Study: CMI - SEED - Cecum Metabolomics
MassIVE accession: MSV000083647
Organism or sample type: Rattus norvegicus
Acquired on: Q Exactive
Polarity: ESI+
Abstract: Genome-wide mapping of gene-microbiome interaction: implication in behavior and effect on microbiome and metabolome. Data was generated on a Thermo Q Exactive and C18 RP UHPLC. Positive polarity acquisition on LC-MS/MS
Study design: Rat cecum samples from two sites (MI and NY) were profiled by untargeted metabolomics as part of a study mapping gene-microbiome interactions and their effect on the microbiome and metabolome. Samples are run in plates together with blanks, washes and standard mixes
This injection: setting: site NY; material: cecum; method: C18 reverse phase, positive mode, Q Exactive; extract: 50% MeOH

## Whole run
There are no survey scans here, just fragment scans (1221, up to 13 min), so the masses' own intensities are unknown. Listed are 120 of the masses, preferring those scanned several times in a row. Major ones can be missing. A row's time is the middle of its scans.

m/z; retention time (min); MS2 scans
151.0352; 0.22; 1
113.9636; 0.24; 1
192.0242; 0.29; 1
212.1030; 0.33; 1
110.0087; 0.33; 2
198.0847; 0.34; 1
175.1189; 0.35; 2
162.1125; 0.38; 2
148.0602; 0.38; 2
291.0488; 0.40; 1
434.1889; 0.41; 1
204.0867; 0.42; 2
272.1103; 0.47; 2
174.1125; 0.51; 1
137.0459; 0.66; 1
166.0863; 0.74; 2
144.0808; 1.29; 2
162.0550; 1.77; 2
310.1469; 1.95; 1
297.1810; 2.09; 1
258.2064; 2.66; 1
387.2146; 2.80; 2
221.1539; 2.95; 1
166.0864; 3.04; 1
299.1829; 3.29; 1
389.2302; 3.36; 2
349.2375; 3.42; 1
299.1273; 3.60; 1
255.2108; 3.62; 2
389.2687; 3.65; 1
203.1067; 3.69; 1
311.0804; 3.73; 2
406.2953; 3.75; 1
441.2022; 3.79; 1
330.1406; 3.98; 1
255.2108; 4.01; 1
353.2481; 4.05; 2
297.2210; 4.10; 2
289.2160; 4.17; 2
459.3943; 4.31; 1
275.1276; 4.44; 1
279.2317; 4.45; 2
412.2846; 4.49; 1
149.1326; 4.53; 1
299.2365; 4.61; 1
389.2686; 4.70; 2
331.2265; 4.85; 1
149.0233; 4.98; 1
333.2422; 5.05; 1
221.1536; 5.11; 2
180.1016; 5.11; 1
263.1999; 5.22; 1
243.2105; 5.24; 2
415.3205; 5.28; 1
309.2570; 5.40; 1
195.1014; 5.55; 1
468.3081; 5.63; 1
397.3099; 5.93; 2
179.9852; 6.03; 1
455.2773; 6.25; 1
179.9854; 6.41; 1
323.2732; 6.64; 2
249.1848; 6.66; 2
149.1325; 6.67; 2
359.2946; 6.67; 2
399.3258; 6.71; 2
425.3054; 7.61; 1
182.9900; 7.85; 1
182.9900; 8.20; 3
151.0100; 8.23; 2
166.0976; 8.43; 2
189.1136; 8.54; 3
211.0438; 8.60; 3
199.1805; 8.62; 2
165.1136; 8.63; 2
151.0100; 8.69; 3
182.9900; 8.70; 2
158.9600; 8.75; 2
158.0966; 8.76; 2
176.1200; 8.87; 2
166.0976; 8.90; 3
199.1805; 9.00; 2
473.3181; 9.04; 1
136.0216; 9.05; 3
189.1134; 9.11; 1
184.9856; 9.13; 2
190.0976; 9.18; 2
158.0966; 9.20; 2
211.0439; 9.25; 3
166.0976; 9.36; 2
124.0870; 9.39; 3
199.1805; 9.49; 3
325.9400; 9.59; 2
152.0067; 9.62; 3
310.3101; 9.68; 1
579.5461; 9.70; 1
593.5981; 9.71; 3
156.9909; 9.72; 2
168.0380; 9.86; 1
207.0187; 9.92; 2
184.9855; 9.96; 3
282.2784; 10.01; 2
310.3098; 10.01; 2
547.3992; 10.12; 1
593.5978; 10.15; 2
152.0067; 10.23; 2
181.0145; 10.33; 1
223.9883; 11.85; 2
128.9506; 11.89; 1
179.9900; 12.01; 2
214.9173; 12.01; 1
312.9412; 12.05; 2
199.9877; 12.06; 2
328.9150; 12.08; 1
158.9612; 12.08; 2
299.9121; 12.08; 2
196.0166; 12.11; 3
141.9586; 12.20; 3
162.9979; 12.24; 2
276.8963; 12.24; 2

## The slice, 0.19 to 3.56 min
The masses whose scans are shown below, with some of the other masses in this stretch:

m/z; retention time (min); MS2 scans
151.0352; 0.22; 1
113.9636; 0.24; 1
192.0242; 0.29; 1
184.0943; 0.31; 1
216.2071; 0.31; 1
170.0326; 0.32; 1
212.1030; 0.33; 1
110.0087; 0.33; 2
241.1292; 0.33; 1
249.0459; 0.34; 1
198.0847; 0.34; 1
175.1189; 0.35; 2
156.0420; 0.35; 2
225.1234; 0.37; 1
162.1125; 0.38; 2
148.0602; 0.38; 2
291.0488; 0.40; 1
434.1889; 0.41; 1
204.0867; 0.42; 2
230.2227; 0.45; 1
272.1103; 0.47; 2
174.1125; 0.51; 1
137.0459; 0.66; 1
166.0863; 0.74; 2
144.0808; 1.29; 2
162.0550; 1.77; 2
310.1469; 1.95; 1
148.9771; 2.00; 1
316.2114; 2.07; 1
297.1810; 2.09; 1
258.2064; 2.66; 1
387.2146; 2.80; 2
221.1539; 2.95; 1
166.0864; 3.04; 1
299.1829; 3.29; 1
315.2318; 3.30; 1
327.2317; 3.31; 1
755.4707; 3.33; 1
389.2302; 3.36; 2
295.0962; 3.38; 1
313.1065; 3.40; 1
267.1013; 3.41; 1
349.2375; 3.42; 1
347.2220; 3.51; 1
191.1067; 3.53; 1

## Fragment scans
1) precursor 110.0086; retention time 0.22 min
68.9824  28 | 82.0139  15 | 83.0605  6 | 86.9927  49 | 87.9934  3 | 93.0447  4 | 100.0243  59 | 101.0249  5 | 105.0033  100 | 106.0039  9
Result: Probably not a sample metabolite as such: magnesium adduct ion, MgC3H4NO2+.

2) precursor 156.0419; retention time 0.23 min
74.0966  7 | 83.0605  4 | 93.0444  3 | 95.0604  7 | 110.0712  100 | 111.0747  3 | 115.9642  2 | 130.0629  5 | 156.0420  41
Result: Reads as inorganic or metal-containing ion. This scan alone may not settle the call.

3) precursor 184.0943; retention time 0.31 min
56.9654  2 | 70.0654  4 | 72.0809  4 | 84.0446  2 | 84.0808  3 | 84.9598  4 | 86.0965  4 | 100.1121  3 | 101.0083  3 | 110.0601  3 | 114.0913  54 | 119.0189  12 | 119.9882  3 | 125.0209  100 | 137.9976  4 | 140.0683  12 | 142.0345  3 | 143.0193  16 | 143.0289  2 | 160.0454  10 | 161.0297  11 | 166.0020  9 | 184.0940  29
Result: Tentatively Carnitine, C[N+](C)(C)CC(O)CC(=O)O (C7H15NO3, [M+Na]+).
Peaks:
  184.0940 = C7H15NNaO3+ (precursor)
  140.0683 = C5H11NNaO2+ loss of C2H4O
  125.0209 = C4H6NaO3+ loss of C3H9N
  114.0913 = C6H12NO+ loss of CH3NaO2
  86.0965 = C5H12N+ loss of C2H3NaO3
  72.0809 = C4H10N+
Ranked candidates for C7H16NO3 [M+Na]+:
  Carnitine, C[N+](C)(C)CC(O)CC(=O)O (0.66)
  not listed (0.34)

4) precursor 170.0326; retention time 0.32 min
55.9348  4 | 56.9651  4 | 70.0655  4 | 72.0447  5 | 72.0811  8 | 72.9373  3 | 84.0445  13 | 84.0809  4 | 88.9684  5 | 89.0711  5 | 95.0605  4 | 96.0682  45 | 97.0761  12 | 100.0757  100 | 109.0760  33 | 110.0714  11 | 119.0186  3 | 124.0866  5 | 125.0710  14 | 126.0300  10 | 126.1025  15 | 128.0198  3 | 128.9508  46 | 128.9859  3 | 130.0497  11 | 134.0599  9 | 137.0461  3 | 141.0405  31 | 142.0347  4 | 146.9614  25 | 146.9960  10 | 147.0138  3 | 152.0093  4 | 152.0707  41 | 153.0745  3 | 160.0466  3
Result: Reads as inorganic or metal-containing ion. This scan alone may not settle the call.

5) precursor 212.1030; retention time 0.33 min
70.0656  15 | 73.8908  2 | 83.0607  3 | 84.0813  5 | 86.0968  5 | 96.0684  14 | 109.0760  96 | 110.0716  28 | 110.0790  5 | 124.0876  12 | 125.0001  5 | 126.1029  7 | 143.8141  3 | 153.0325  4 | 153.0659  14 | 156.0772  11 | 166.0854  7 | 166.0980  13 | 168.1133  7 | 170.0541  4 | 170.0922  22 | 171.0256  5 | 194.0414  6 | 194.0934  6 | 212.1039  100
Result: Tentatively N-Acetyl-3-methylhistidine, CC(=O)NC(Cc1cncn1C)C(=O)O (C9H13N3O3, [M+H]+). Class: Carboxylic acids and derivatives.
Peaks:
  212.1039 = C9H14N3O3+ (precursor)
  194.0934 = C9H12N3O2+ loss of H2O
  170.0922 = C7H12N3O2+ loss of C2H2O
  168.1133 = C8H14N3O+ loss of CO2
  166.0980 = C8H12N3O+ loss of CH2O2
  156.0772 = C6H10N3O2+ loss of C3H4O
  153.0659 = C7H9N2O2+ loss of C2H5NO
  126.1029 = C6H12N3+ loss of C3H2O3
  124.0876 = C6H10N3+ loss of C3H4O3
  110.0716 = C5H8N3+
  109.0760 = C6H9N2+
  86.0968 = C5H12N+
  84.0813 = C5H10N+
  70.0656 = C4H8N+
Ranked candidates for C9H13N3O3 [M+H]+:
  N-Acetyl-3-methylhistidine, CC(=O)NC(Cc1cncn1C)C(=O)O (0.68)
  N-Acetyl-1-methyl-histidine, CC(=O)NC(Cc1cn(C)cn1)C(=O)O (0.07)
  not listed (0.25)

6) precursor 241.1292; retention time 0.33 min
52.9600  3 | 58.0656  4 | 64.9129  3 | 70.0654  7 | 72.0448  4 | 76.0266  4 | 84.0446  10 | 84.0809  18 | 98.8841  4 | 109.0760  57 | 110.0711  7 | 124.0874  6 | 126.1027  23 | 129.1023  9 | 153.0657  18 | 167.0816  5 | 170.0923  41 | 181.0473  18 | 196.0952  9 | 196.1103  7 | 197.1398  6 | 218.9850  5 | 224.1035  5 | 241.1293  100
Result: Likely Anserine, Cn1cncc1CC(NC(=O)CCN)C(=O)O (C10H16N4O3, [M+H]+).
Peaks:
  241.1293 = C10H17N4O3+ (precursor)
  224.1035 = C10H14N3O3+ loss of NH3
  197.1398 = C9H17N4O+ loss of CO2
  196.0952 = C8H12N4O2+•
  181.0473 = C7H7N3O3+•
  170.0923 = C7H12N3O2+ (piece *NC(Cc1cncn1C)C(=O)O)
  167.0816 = C8H11N2O2+ loss of C2H6N2O
  153.0657 = C7H9N2O2+ (piece *C(Cc1cncn1C)C(=O)O)
  129.1023 = C6H13N2O+
  126.1027 = C6H12N3+
  124.0874 = C6H10N3+
  110.0711 = C5H8N3+ histidine immonium
  109.0760 = C6H9N2+
  84.0809 = C5H10N+
  84.0446 = C4H6NO+
  72.0448 = C3H6NO+
  70.0654 = C4H8N+
  58.0656 = C3H8N+
Ranked candidates for C10H16N4O3 [M+H]+:
  Anserine, Cn1cncc1CC(NC(=O)CCN)C(=O)O (0.76)
  Balenine, Cn1cnc(CC(NC(=O)CCN)C(=O)O)c1 (0.04)
  not listed (0.20)

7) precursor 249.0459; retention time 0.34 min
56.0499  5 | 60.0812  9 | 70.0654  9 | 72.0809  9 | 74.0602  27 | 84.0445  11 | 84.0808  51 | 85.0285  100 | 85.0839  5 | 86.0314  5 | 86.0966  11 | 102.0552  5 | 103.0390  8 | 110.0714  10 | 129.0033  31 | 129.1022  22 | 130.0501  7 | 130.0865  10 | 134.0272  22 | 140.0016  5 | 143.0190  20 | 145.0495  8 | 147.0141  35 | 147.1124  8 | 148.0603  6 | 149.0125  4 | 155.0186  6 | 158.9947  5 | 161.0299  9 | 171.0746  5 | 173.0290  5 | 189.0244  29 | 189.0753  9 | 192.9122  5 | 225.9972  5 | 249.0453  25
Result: Neutral losses: C2H4O2 to 189.0244. Small ions: 56.0499 C3H6N+. Ranked ion formulas (unconfirmed): C9H14ClN2O2S+ 0.10. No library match.

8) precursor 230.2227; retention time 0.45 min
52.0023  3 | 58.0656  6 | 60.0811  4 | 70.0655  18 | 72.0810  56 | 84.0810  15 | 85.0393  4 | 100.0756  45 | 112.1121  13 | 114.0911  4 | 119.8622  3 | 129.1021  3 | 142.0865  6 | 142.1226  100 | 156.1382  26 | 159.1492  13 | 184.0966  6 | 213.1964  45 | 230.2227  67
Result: Likely formula C12H27N3O ([M+H]+, ion C12H28N3O+).
Peaks:
  230.2227 = C12H28N3O+ (precursor)
  213.1964 = C12H25N2O+ loss of NH3
  159.1492 = C8H19N2O+ loss of C4H9N
  156.1382 = C9H18NO+ loss of C3H10N2
  142.1226 = C8H16NO+ loss of C4H12N2
  112.1121 = C7H14N+
  100.0756 = C5H10NO+
  84.0810 = C5H10N+
  72.0810 = C4H10N+
  70.0655 = C4H8N+
  60.0811 = C3H10N+
  58.0656 = C3H8N+
Ranked candidates for C12H27N3O [M+H]+:
  CCCCC(=O)NCCCNCCCCN (in silico) (0.11)
  CC(C)CC(=O)NCCCNCCCCN (in silico) (0.05)
  not listed (0.84)

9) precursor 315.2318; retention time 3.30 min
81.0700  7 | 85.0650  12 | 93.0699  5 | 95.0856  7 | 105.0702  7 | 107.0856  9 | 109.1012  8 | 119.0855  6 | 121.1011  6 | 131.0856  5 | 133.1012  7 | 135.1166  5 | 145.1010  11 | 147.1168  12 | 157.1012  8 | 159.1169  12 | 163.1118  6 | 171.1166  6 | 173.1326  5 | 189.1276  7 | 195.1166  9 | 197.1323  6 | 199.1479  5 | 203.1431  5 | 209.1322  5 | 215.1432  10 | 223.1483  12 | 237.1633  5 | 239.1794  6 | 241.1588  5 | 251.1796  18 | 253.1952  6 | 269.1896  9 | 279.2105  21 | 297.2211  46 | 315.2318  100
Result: The ion is C21H31O2+.
Peaks:
  315.2318 = C21H31O2+ (precursor)
  297.2211 = C21H29O+ loss of H2O
  279.2105 = C21H27+ loss of 2 H2O
  269.1896 = C19H25O+ loss of C2H6O
  253.1952 = C19H25+ loss of C2H6O2
  251.1796 = C19H23+
  241.1588 = C17H21O+ loss of C4H10O
  239.1794 = C18H23+ loss of C3H8O2
  237.1633 = C18H21+
  215.1432 = C15H19O+
  203.1431 = C14H19O+
  199.1479 = C15H19+
  197.1323 = C15H17+
  189.1276 = C13H17O+
  173.1326 = C13H17+
  171.1166 = C13H15+
  163.1118 = C11H15O+
  159.1169 = C12H15+
  157.1012 = C12H13+
  147.1168 = C11H15+
  145.1010 = C11H13+
  135.1166 = C10H15+
  133.1012 = C10H13+
  131.0856 = C10H11+
  121.1011 = C9H13+
  119.0855 = C9H11+
  109.1012 = C8H13+
  107.0856 = C8H11+
  105.0702 = C8H9+
  95.0856 = C7H11+
  93.0699 = C7H9+
  85.0650 = C5H9O+
  81.0700 = C6H9+

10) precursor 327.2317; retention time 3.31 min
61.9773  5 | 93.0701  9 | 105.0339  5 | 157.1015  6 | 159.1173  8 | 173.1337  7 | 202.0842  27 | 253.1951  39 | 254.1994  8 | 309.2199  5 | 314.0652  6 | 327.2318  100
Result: The ion is C22H31O2+.
Peaks:
  327.2318 = C22H31O2+ (precursor)
  253.1951 = C19H25+ loss of C3H6O2
  159.1173 = C12H15+
  157.1015 = C12H13+
  105.0339 = C7H5O+
  93.0701 = C7H9+

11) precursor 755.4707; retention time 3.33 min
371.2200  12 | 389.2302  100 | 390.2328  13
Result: The ion is C42H68NaO10+. Class: Fatty Acyls.
Peaks:
  389.2302 = C21H34NaO5+
  371.2200 = C21H32NaO4+

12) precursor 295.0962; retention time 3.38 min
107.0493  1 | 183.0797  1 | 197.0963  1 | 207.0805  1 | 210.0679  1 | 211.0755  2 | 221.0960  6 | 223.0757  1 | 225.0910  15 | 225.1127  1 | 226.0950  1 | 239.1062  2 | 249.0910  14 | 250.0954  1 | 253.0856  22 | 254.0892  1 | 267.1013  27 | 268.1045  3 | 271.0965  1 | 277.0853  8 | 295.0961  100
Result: The ion is C18H15O4+.
Peaks:
  295.0961 = C18H15O4+ (precursor)
  277.0853 = C18H13O3+ loss of H2O
  267.1013 = C17H15O3+ loss of CO
  253.0856 = C16H13O3+ loss of C2H2O
  249.0910 = C17H13O2+ loss of CH2O2
  239.1062 = C16H15O2+ loss of C2O2
  225.0910 = C15H13O2+ loss of C3H2O2
  221.0960 = C16H13O+ loss of C2H2O3
  211.0755 = C14H11O2+ loss of C4H4O2
  207.0805 = C15H11O+ loss of C3H4O3

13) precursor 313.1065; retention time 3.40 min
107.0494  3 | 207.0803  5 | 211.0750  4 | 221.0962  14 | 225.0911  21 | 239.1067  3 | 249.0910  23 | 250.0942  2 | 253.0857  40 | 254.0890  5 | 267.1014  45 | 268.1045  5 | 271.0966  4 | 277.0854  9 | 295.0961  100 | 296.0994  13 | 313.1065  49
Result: Likely formula C18H16O5 ([M+H]+, ion C18H17O5+).
Peaks:
  313.1065 = C18H17O5+ (precursor)
  295.0961 = C18H15O4+ loss of H2O
  277.0854 = C18H13O3+ loss of 2 H2O
  267.1014 = C17H15O3+ loss of CH2O2
  253.0857 = C16H13O3+ loss of C2H4O2
  249.0910 = C17H13O2+ loss of CH2O2 + H2O
  225.0911 = C15H13O2+ loss of C3H4O3
  221.0962 = C16H13O+ loss of C2H4O4
  207.0803 = C15H11O+

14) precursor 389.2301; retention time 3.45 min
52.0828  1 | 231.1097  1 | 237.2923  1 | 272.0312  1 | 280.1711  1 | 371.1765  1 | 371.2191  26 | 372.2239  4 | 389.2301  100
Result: Tentatively Arbaprostil, CCCCCC(C)(O)C=CC1C(O)CC(=O)C1CC=CCCCC(=O)O (C21H34O5, [M+Na]+).
Peaks:
  389.2301 = C21H34NaO5+ (precursor)
  371.2191 = C21H32NaO4+ loss of H2O
Ranked candidates for C21H34O5 [M+Na]+:
  Arbaprostil, CCCCCC(C)(O)C=CC1C(O)CC(=O)C1CC=CCCCC(=O)O (0.55)
  CCCCC(C)C(O)C=CC1C(O)CC(=O)C1CC=CCCCC(=O)O (0.07)
  15(R)-15-methyl Prostaglandin D2, CCCCCC(C)(O)C=CC1C(=O)CC(O)C1CC=CCCCC(=O)O (0.06)
  not listed (0.32)

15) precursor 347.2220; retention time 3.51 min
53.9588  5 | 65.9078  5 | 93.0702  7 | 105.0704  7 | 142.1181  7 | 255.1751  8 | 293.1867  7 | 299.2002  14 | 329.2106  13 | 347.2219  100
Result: The ion is C21H31O4+.
Peaks:
  347.2219 = C21H31O4+ (precursor)
  329.2106 = C21H29O3+ loss of H2O
  299.2002 = C20H27O2+ loss of CH4O2
  255.1751 = C18H23O+ loss of C3H8O3
  105.0704 = C8H9+
  93.0702 = C7H9+
Ranked candidates for C21H30O4 [M+H]+:
  CC12CCC3C(CCC4=CC(=O)CCC43CCC(=O)O)C1CCC2O (0.11)
  CC12CC(CC(=O)O)C(=O)C=C1CCC1C2CCC2(C)C(O)CCC12 (0.03)
  not listed (0.86)

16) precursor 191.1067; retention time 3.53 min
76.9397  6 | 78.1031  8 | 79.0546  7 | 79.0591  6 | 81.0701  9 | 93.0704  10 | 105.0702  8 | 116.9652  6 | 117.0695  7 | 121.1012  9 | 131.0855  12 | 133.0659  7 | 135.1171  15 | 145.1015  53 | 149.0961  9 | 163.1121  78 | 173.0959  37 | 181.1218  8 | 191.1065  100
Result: The ion is C12H15O2+.
Peaks:
  191.1065 = C12H15O2+ (precursor)
  173.0959 = C12H13O+ loss of H2O
  163.1121 = C11H15O+ loss of CO
  149.0961 = C10H13O+ loss of C2H2O
  145.1015 = C11H13+ loss of CH2O2
  135.1171 = C10H15+ loss of C2O2
  131.0855 = C10H11+ loss of C2H4O2
  121.1012 = C9H13+ loss of C3H2O2
  117.0695 = C9H9+ loss of C3H6O2
  105.0702 = C8H9+ loss of C4H6O2
  93.0704 = C7H9+ loss of C5H6O2
  81.0701 = C6H9+
  79.0546 = C6H7+

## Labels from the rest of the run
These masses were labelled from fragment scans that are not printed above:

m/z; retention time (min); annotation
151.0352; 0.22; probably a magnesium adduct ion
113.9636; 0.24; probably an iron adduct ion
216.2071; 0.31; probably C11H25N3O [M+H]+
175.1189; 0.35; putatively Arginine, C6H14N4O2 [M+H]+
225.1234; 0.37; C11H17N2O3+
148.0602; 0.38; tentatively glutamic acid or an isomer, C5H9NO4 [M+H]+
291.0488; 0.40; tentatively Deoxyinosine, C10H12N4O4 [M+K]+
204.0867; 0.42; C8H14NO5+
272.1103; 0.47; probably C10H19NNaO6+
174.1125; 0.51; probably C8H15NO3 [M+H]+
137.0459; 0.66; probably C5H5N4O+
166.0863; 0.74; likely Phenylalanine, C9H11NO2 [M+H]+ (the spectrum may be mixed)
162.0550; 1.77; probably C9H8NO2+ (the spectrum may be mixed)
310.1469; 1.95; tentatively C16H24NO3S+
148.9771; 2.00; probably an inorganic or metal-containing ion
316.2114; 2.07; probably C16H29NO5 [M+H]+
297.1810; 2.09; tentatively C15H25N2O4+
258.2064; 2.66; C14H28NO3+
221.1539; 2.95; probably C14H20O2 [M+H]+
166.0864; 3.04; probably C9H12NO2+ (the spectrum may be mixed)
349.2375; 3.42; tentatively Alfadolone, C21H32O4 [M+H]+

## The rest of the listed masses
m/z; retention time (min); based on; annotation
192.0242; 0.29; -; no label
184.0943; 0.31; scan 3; tentatively Carnitine, C7H15NO3 [M+Na]+
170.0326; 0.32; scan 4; probably an inorganic or metal-containing ion
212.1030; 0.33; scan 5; tentatively N-Acetyl-3-methylhistidine, C9H13N3O3 [M+H]+
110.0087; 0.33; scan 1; probably a magnesium adduct ion
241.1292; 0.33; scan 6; likely Anserine, C10H16N4O3 [M+H]+
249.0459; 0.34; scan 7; no label
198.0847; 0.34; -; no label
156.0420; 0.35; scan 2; probably an inorganic or metal-containing ion
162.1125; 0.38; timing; probably [M+H]+ of the molecule that gives 184.0943 (tentatively Carnitine)
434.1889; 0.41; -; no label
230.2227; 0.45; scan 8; probably C12H27N3O [M+H]+
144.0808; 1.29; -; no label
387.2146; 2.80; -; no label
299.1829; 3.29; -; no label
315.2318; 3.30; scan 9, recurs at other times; C21H31O2+ (perhaps background, or a peak's tail)
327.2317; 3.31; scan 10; C22H31O2+
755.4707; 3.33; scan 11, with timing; probably [2M+Na]+ of the molecule that gives 389.2302 (tentatively Arbaprostil)
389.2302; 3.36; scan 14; tentatively Arbaprostil, C21H34O5 [M+Na]+
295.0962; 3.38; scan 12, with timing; probably [M+H-H2O]+ of the molecule that gives 313.1065 (C18H16O5)
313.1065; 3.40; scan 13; probably C18H16O5 [M+H]+
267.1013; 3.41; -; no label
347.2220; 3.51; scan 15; C21H31O4+
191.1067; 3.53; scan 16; C12H15O2+

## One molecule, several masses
- At 0.31 min, 2 masses probably come from one molecule, tentatively Carnitine (C7H15NO3): 184.0943 [M+Na]+ and 162.1125 [M+H]+.
- At 3.36 min, 2 masses probably come from one molecule, tentatively Arbaprostil (C21H34O5): 389.2302 [M+Na]+ and 755.4707 [2M+Na]+.
- At 3.40 min, 2 masses probably come from one molecule, C18H16O5: 313.1065 [M+H]+ and 295.0962 [M+H-H2O]+.